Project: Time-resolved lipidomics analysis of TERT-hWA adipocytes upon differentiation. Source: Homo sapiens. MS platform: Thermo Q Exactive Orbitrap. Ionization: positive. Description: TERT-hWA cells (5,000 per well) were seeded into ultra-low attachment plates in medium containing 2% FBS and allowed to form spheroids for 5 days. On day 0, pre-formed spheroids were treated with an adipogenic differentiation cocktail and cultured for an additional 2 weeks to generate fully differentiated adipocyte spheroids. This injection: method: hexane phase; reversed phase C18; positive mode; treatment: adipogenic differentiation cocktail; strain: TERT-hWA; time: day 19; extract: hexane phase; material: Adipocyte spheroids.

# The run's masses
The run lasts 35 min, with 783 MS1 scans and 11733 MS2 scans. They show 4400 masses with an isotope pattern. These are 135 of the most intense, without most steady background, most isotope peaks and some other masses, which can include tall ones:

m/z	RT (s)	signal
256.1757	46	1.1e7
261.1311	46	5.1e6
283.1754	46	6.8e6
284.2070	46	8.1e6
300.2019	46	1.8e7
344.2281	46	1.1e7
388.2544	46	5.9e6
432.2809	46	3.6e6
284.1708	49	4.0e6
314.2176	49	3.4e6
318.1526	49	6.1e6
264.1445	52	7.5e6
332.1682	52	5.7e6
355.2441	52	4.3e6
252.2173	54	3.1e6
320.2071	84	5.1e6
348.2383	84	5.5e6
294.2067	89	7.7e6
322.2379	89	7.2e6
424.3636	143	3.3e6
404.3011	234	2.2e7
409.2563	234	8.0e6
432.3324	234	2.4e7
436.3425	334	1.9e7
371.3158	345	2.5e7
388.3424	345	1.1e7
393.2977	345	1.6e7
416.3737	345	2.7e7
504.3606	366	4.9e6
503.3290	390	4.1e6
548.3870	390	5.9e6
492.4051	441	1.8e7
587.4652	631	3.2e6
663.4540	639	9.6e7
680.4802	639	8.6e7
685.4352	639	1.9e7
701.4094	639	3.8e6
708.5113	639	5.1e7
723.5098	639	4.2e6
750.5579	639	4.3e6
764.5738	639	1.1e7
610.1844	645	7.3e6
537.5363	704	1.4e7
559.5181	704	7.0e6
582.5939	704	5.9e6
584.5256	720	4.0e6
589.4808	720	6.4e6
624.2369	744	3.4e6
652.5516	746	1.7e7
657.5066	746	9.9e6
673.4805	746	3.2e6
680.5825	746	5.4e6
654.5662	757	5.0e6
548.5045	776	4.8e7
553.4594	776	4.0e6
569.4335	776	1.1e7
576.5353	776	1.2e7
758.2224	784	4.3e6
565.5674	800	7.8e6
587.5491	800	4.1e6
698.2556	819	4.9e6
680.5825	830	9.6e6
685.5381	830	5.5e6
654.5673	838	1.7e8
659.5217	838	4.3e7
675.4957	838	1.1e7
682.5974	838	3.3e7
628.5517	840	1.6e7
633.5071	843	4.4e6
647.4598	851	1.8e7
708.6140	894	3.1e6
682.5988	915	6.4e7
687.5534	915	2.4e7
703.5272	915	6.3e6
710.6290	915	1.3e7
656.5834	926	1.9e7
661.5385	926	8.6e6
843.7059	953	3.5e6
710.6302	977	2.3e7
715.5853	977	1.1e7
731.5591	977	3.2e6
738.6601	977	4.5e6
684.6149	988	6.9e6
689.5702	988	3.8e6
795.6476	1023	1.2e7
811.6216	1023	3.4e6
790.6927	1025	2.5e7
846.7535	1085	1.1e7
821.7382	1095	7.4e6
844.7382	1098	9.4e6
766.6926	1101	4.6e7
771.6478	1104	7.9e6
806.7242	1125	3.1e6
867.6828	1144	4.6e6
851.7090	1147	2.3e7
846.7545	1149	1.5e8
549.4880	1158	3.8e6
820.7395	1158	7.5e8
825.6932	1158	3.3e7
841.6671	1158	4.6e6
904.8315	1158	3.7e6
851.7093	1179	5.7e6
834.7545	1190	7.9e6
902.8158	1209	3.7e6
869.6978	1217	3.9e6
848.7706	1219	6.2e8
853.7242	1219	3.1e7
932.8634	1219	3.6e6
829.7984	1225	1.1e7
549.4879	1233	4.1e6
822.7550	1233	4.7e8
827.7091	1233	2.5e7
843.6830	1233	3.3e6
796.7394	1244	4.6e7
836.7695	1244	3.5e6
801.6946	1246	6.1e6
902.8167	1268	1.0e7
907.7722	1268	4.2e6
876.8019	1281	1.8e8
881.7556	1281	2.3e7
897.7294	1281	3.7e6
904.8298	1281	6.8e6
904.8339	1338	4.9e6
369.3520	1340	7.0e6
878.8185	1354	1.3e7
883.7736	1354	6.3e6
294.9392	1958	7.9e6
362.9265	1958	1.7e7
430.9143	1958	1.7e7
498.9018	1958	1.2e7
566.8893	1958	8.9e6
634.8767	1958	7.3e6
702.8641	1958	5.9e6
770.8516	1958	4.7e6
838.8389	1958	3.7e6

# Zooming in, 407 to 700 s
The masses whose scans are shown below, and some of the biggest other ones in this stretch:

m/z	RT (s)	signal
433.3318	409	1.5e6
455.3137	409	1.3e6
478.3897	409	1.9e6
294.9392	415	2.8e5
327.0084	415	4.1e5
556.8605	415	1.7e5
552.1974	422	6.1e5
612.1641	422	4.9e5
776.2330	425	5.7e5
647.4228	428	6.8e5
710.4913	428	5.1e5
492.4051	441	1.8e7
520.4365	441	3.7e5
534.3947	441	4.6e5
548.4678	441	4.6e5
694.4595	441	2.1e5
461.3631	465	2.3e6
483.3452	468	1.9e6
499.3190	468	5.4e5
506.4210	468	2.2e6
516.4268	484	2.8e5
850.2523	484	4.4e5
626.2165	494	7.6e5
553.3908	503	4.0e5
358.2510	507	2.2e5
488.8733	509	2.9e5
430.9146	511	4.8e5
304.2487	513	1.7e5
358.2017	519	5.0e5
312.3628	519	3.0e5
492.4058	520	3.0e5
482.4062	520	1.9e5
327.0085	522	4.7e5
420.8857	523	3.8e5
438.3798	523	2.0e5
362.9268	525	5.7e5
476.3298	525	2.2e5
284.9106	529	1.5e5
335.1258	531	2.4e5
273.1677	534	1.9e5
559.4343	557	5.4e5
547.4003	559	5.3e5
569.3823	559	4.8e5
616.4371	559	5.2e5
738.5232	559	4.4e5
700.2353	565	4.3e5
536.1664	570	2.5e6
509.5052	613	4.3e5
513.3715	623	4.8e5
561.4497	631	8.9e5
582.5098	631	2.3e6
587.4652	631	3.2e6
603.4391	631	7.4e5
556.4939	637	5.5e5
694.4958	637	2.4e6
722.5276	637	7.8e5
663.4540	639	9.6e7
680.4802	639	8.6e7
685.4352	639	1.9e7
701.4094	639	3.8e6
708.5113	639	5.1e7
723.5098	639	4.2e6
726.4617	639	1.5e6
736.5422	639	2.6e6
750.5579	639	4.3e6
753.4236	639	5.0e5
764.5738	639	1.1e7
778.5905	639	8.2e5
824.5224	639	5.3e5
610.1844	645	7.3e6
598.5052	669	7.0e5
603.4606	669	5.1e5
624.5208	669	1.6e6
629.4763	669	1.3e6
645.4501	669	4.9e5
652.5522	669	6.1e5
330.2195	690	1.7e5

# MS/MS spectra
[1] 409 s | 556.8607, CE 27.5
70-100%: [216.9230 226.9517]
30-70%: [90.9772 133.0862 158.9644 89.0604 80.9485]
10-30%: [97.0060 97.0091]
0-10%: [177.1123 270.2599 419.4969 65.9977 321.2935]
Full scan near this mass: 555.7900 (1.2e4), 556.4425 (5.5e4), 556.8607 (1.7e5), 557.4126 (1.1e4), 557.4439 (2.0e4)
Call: Reads as inorganic or metal-containing ion.

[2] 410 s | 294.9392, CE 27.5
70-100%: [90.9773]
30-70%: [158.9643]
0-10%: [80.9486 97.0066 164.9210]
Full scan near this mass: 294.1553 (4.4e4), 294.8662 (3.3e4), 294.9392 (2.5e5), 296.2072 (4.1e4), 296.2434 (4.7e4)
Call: Reads as salt cluster ion.

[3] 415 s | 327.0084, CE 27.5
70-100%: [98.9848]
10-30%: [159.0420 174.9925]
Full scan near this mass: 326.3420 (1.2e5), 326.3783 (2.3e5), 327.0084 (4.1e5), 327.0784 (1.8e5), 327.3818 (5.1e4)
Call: Ion formula probably C9H19Cl3O4P+.

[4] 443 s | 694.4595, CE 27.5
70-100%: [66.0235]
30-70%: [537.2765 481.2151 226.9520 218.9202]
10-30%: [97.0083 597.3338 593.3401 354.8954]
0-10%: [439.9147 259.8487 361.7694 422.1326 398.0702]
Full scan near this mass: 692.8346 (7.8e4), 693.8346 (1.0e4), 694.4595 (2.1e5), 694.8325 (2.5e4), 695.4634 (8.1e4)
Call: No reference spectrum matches. Ranked ion formulas (unconfirmed): C35H70NO8P2+ 0.25.

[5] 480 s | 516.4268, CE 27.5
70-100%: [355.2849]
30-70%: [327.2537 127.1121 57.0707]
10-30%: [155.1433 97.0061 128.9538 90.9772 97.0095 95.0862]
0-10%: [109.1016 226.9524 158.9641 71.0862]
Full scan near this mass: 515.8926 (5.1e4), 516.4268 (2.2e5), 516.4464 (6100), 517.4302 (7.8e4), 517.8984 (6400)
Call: The ion is C29H58NO6+. Likely class: Glycerolipids.
Peak assignments: 355.2849 C21H39O4+; 327.2537 C19H35O4+; 155.1433 C10H19O+; 127.1121 C8H15O+; 109.1016 C8H13+; 95.0862 C7H11+; 71.0862 C5H11+; 57.0707 C4H9+

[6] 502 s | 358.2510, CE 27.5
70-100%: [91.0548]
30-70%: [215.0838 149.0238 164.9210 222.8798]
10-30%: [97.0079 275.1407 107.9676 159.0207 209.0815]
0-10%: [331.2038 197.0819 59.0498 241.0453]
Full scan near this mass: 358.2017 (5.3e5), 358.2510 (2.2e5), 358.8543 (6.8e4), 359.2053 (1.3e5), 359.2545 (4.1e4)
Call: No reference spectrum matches. Ranked ion formulas (unconfirmed): C19H37NO3P+ 0.44. Fragments with one fitting formula: 91.0548 C7H7+, 59.0498 C3H7O+. Commonly read as 91.0548 (benzyl or tropylium), though other structures fit. The spectrum may be mixed.

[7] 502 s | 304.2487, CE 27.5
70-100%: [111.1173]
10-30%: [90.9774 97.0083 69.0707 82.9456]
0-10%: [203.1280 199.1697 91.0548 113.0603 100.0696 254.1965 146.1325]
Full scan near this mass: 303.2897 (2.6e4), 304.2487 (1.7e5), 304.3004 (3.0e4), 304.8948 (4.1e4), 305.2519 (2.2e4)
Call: [M+NH4]+ of C16H30O4, probably 2,2,4-Trimethyl-1,3-pentadienol diisobutyrate, CC(C)C(=O)OCC(C)(C)C(OC(=O)C(C)C)C(C)C. Likely class: Carboxylic acids and derivatives.
Peak assignments: 203.1280 C10H19O4+; 199.1697 C12H23O2+; 113.0603 C6H9O2+; 111.1173 C8H15+; 91.0548 C7H7+; 69.0707 C5H9+
Candidates for C16H30O4 [M+NH4]+, with the chance of each: 0.86 2,2,4-Trimethyl-1,3-pentadienol diisobutyrate, CC(C)C(=O)OCC(C)(C)C(OC(=O)C(C)C)C(C)C; 0.04 (3-butanoyloxy-2,2,4-trimethylpentyl) butanoate, CCCC(=O)OCC(C)(C)C(OC(=O)CCC)C(C)C; 0.10 not listed

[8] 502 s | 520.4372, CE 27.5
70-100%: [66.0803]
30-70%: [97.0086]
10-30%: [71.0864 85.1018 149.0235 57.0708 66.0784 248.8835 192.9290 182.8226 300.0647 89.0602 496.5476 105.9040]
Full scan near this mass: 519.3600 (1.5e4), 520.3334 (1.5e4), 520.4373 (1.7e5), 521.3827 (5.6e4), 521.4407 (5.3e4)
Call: Ion formula probably C32H58NO4+. This scan alone may not settle the call. Some main peaks are unassigned, so the spectrum may be mixed.

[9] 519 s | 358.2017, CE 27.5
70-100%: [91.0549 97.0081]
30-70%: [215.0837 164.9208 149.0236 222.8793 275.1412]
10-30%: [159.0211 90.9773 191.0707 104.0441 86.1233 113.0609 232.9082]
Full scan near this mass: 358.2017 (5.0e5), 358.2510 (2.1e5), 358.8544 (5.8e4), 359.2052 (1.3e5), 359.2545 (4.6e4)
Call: Ion formula probably C21H28NO4+. This spectrum alone may not be enough to confirm it. Some main peaks are unassigned, so the spectrum may be mixed.

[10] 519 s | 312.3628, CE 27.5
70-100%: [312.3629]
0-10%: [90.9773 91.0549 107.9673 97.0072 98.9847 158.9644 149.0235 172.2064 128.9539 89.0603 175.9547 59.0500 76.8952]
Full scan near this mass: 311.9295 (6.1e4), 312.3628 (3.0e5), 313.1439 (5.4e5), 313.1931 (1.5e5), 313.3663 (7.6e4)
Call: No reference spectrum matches. No formula scored well. Fragments with one fitting formula: 172.2064 C11H26N+, 91.0549 C7H7+, 89.0603 C4H9O2+, 59.0500 C3H7O+. Commonly read as 91.0549 (benzyl or tropylium), 89.0603 (polyethylene glycol unit), though other structures fit.

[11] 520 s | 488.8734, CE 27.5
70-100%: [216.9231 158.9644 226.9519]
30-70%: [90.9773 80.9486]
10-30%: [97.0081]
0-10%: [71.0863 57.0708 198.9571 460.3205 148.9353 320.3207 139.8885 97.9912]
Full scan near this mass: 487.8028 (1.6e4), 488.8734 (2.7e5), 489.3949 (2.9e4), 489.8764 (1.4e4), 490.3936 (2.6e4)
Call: Reads as inorganic or metal-containing ion.

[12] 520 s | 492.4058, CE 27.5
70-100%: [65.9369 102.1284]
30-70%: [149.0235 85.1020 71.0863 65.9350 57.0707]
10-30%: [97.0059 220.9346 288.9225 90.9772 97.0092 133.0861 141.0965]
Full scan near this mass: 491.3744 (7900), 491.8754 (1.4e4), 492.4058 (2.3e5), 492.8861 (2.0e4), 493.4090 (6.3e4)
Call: Ion formula probably C30H54NO4+. Some main peaks are unassigned, so the spectrum may be mixed.

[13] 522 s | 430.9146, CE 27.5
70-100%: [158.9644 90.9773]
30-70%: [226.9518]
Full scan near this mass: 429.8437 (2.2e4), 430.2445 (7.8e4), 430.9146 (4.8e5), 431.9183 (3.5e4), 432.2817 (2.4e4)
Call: Reads as salt cluster ion.

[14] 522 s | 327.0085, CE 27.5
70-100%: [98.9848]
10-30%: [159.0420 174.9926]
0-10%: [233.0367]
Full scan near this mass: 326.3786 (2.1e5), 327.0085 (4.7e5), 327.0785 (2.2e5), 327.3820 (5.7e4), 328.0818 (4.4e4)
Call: Ion formula probably C9H19Cl3O4P+.

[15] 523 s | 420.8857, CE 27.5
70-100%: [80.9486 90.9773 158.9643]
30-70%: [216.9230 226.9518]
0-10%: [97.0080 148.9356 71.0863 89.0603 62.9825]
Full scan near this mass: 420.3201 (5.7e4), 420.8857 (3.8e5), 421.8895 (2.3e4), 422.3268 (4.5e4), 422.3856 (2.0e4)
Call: Reads as inorganic or metal-containing ion.

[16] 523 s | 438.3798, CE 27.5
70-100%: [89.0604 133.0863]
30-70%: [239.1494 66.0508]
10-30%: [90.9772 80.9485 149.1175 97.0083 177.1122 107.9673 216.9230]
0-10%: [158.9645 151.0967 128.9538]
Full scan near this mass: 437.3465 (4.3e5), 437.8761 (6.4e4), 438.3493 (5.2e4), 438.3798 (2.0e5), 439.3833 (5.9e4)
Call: C23H52NO6+; most likely C23H48O6 as [M+NH4]+. No structure assigned. Likely class: Organooxygen compounds.
Peak assignments: 239.1494 C10H23O6+; 151.0967 C6H15O4+; 149.1175 C7H17O3+
Candidates for C23H48O6 [M+NH4]+, with the chance of each: 0.20 2-[2-[2-[2-(2-tridecoxyethoxy)ethoxy]ethoxy]ethoxy]ethanol, CCCCCCCCCCCCCOCCOCCOCCOCCOCCO; 0.08 CCCCCCCCCCCC(C)OCCOCCOCCOCCOCCO (in silico); 0.72 not listed

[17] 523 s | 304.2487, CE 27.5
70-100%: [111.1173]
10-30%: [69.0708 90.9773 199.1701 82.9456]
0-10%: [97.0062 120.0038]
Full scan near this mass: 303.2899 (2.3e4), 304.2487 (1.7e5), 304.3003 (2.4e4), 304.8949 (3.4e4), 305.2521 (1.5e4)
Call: [M+NH4]+ of C16H30O4, probably 2,2,4-Trimethyl-1,3-pentadienol diisobutyrate, CC(C)C(=O)OCC(C)(C)C(OC(=O)C(C)C)C(C)C. Likely class: Carboxylic acids and derivatives.
Peak assignments: 199.1701 C12H23O2+; 111.1173 C8H15+; 69.0708 C5H9+
Candidates for C16H30O4 [M+NH4]+, with the chance of each: 0.86 2,2,4-Trimethyl-1,3-pentadienol diisobutyrate, CC(C)C(=O)OCC(C)(C)C(OC(=O)C(C)C)C(C)C; 0.04 (3-butanoyloxy-2,2,4-trimethylpentyl) butanoate, CCCC(=O)OCC(C)(C)C(OC(=O)CCC)C(C)C; 0.10 not listed

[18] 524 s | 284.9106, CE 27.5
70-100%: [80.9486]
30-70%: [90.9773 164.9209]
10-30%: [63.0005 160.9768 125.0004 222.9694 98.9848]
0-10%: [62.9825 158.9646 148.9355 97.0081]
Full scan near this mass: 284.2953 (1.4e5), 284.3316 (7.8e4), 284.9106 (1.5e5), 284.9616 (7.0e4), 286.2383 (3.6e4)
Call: Reads as inorganic or metal-containing ion. The spectrum may be mixed.

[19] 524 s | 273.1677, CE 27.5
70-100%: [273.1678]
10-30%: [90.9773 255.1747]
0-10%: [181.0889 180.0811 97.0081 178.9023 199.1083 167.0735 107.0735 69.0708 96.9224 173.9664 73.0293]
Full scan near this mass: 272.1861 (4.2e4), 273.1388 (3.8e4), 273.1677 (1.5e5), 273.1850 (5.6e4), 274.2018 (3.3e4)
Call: The ion is C12H26NaO5+. Another ion of the same compound would help confirm this. The spectrum may be mixed.

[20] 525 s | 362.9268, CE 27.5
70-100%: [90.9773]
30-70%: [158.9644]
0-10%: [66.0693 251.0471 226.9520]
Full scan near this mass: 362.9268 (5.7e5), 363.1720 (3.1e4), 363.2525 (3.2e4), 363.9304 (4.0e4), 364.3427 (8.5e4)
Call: Reads as salt cluster ion.

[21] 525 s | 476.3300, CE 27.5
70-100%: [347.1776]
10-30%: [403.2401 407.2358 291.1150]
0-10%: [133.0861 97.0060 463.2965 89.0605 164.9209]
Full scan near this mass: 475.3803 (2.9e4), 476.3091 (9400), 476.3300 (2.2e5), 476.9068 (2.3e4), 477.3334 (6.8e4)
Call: [M+NH4]+ of C28H43O3P; best candidate, uncertain: bis(2,4-ditert-butylphenyl) hydrogen phosphite, CC(C)(C)c1ccc(OP(O)Oc2ccc(C(C)(C)C)cc2C(C)(C)C)c(C(C)(C)C)c1. Likely class: Benzene and substituted derivatives.
Peak assignments: 403.2401 C24H36O3P+; 347.1776 C20H28O3P+; 291.1150 C16H20O3P+; 97.0060 CH6O3P+
Candidates for C28H43O3P [M+NH4]+, with the chance of each: 0.55 bis(2,4-ditert-butylphenyl) hydrogen phosphite, CC(C)(C)c1ccc(OP(O)Oc2ccc(C(C)(C)C)cc2C(C)(C)C)c(C(C)(C)C)c1; 0.45 not listed

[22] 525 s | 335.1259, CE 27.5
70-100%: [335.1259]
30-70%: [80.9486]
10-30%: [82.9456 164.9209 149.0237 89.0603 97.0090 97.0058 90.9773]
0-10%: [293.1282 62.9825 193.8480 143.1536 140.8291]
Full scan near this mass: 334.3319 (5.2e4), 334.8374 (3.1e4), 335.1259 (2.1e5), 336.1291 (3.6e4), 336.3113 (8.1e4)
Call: The ion is C19H20NaO4+. Another ion of the same compound would help confirm this.

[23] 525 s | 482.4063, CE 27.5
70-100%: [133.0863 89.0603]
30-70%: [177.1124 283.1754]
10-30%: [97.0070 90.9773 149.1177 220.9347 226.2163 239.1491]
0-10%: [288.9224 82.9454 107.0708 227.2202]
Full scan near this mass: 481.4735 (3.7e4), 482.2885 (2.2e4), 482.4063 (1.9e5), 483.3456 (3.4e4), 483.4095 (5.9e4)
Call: C25H56NO7+; most likely C25H52O7 as [M+NH4]+. No structure assigned. Likely class: Organooxygen compounds.
Peak assignments: 283.1754 C12H27O7+; 239.1491 C10H23O6+; 149.1177 C7H17O3+; 107.0708 C4H11O3+
Candidates for C25H52O7 [M+NH4]+, with the chance of each: 0.27 CCCCCCCCCCCCCOCCOCCOCCOCCOCCOCCO; 0.08 CCCCCCCCCCCC(C)OCCOCCOCCOCCOCCOCCO (in silico); 0.65 not listed

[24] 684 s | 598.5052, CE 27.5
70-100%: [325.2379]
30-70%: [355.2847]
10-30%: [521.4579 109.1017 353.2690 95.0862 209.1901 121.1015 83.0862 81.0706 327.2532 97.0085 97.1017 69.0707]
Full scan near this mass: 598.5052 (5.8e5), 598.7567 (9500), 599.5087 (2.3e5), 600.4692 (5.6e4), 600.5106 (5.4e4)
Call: C35H68NO6+; most likely C35H64O6 as [M+NH4]+. No structure assigned. Likely class: Glycerolipids.
Peak assignments: 521.4579 C33H61O4+; 355.2847 C21H39O4+; 353.2690 C21H37O4+; 327.2532 C19H35O4+; 325.2379 C19H33O4+; 209.1901 C14H25O+; 121.1015 C9H13+; 109.1017 C8H13+; 97.1017 C7H13+; 95.0862 C7H11+; 83.0862 C6H11+; 81.0706 C6H9+; 69.0707 C5H9+

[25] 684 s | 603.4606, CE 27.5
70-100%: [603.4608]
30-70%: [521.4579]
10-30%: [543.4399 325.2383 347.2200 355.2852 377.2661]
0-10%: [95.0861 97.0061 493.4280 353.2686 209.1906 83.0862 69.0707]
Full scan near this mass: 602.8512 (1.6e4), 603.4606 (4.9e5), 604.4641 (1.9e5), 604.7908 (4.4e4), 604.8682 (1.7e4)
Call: Comes out with scan 24, and the two masses fit one molecule, C35H64O6, as [M+NH4]+ there and [M+Na]+ here. So this ion is probably C35H64NaO6+.
Peak assignments: 603.4608 C35H64NaO6+ (precursor); 543.4399 C33H60NaO4+; 493.4280 C31H57O4+; 355.2852 C21H39O4+; 353.2686 C19H38NaO4+; 347.2200 C19H32NaO4+; 325.2383 C19H33O4+; 209.1906 C14H25O+; 95.0861 C7H11+; 83.0862 C6H11+; 69.0707 C5H9+

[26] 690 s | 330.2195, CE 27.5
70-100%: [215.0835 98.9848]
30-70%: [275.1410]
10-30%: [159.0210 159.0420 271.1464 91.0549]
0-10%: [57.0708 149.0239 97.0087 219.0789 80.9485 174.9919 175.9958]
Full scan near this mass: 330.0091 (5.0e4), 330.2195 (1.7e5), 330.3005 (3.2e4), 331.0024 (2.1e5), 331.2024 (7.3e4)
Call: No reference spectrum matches. No formula scored well. Losses from the precursor: C3H9N to 271.1464. Fragments with one fitting formula: 91.0549 C7H7+.

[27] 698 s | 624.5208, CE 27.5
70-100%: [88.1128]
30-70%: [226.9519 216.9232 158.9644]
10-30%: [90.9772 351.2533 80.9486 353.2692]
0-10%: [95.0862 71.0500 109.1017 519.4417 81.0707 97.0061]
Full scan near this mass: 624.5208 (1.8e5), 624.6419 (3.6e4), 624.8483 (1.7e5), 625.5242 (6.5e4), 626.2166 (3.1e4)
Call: Ion formula probably C37H70NO6+. Some main peaks are unassigned, so the spectrum may be mixed. The spectrum may be mixed.

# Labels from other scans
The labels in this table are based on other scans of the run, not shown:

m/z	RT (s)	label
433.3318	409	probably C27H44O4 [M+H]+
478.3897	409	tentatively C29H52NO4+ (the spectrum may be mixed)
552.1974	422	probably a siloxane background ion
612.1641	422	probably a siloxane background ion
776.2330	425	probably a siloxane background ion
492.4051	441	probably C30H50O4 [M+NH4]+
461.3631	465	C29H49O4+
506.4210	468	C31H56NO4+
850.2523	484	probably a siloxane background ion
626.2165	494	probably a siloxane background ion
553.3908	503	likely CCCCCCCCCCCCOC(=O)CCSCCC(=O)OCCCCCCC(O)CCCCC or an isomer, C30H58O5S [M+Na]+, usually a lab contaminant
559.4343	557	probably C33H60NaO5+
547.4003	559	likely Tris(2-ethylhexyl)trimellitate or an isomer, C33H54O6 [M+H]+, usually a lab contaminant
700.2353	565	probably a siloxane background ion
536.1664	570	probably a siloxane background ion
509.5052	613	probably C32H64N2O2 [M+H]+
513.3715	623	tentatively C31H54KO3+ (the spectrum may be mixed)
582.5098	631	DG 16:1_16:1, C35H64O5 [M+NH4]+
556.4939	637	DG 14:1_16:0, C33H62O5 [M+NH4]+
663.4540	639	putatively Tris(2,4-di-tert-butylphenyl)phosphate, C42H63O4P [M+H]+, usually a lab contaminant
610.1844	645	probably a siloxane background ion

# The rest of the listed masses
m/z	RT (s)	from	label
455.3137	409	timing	probably [M+Na]+ of the molecule that gives 433.3318 (C27H44O4)
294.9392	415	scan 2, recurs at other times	probably a salt cluster ion (perhaps background, or a peak's tail)
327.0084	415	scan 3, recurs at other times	tentatively C9H19Cl3O4P+ (perhaps background, or a peak's tail)
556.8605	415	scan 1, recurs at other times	probably an inorganic or metal-containing ion (perhaps background, or a peak's tail)
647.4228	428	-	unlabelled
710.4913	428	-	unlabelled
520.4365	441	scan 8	tentatively C32H58NO4+ (the spectrum may be mixed)
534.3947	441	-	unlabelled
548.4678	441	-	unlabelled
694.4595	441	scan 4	unlabelled
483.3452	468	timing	probably [M+Na]+ of the molecule that gives 461.3631 (C29H48O4)
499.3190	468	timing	probably [M+K]+ of the molecule that gives 461.3631 (C29H48O4)
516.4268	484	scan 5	C29H58NO6+
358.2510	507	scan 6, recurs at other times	unlabelled (perhaps background, or a peak's tail)
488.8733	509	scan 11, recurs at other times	probably an inorganic or metal-containing ion (perhaps background, or a peak's tail)
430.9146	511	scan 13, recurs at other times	probably a salt cluster ion (perhaps background, or a peak's tail)
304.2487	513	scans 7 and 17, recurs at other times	likely 2,2,4-Trimethyl-1,3-pentadienol diisobutyrate, C16H30O4 [M+NH4]+, usually a lab contaminant (perhaps background, or a peak's tail)
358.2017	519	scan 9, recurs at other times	tentatively C21H28NO4+ (the spectrum may be mixed) (perhaps background, or a peak's tail)
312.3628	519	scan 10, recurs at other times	unlabelled (perhaps background, or a peak's tail)
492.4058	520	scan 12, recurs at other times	tentatively C30H54NO4+ (the spectrum may be mixed) (perhaps background, or a peak's tail)
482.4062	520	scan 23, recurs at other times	probably C25H52O7 [M+NH4]+ (perhaps background, or a peak's tail)
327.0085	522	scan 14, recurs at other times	tentatively C9H19Cl3O4P+ (perhaps background, or a peak's tail)
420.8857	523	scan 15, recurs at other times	probably an inorganic or metal-containing ion (perhaps background, or a peak's tail)
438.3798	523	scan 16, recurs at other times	probably C23H48O6 [M+NH4]+ (perhaps background, or a peak's tail)
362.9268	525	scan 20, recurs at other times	probably a salt cluster ion (perhaps background, or a peak's tail)
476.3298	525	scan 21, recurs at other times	tentatively bis(2,4-ditert-butylphenyl) hydrogen phosphite, C28H43O3P [M+NH4]+, usually a lab contaminant (perhaps background, or a peak's tail)
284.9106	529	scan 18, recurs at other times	probably an inorganic or metal-containing ion (perhaps background, or a peak's tail)
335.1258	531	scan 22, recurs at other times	probably C19H20NaO4+ (perhaps background, or a peak's tail)
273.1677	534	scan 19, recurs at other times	probably C12H26NaO5+ (the spectrum may be mixed) (perhaps background, or a peak's tail)
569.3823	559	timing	probably [M+Na]+ of the molecule that gives 547.4003 (likely Tris(2-ethylhexyl)trimellitate or an isomer), usually a lab contaminant
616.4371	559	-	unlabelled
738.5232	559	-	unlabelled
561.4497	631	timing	probably [M+Na]+ of the molecule that gives 556.4939 (DG 14:1_16:0)
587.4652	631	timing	probably [M+Na]+ of the molecule that gives 582.5098 (DG 16:1_16:1)
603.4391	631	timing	probably [M+K]+ of the molecule that gives 582.5098 (DG 16:1_16:1)
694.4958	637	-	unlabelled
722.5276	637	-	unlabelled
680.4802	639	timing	probably [M+NH4]+ of the molecule that gives 663.4540 (putatively Tris(2,4-di-tert-butylphenyl)phosphate), usually a lab contaminant
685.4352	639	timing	probably [M+Na]+ of the molecule that gives 663.4540 (putatively Tris(2,4-di-tert-butylphenyl)phosphate), usually a lab contaminant
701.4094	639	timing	probably [M+K]+ of the molecule that gives 663.4540 (putatively Tris(2,4-di-tert-butylphenyl)phosphate), usually a lab contaminant
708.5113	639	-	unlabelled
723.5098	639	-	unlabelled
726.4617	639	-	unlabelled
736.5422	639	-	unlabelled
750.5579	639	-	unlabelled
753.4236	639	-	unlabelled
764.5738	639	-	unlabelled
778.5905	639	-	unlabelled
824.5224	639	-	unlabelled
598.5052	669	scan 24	probably C35H64O6 [M+NH4]+
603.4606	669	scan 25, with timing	probably [M+Na]+ of the molecule that gives 598.5052 (C35H64O6)
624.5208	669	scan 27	tentatively C37H70NO6+ (the spectrum may be mixed), which with 629.4763 and 645.4501 fits [M+NH4]+ of C37H66O6
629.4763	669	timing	probably [M+Na]+ of the molecule that gives 624.5208 (tentatively C37H66O6)
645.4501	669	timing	probably [M+K]+ of the molecule that gives 624.5208 (tentatively C37H66O6)
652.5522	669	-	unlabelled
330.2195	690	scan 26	unlabelled

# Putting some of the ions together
- At 409 s, 2 masses probably come from one molecule, C27H44O4: 433.3318 [M+H]+ and 455.3137 [M+Na]+.
- At 465 s, 3 masses probably come from one molecule, C29H48O4: 461.3631 [M+H]+, 483.3452 [M+Na]+ and 499.3190 [M+K]+.
- At 559 s, 2 masses probably come from one molecule, likely Tris(2-ethylhexyl)trimellitate or an isomer (C33H54O6), usually a lab contaminant: 547.4003 [M+H]+ and 569.3823 [M+Na]+.
- At 631 s, 3 masses probably come from one molecule, DG 16:1_16:1 (C35H64O5): 582.5098 [M+NH4]+, 587.4652 [M+Na]+ and 603.4391 [M+K]+.
- At 637 s, 2 masses probably come from one molecule, DG 14:1_16:0 (C33H62O5): 556.4939 [M+NH4]+ and 561.4497 [M+Na]+.
- At 639 s, 4 masses probably come from one molecule, putatively Tris(2,4-di-tert-butylphenyl)phosphate (C42H63O4P), usually a lab contaminant: 663.4540 [M+H]+, 685.4352 [M+Na]+, 680.4802 [M+NH4]+ and 701.4094 [M+K]+.
- At 669 s, 2 masses probably come from one molecule, C35H64O6: 598.5052 [M+NH4]+ and 603.4606 [M+Na]+.
- At 669 s, 3 masses probably come from one molecule, C37H66O6: 624.5208 [M+NH4]+, 629.4763 [M+Na]+ and 645.4501 [M+K]+.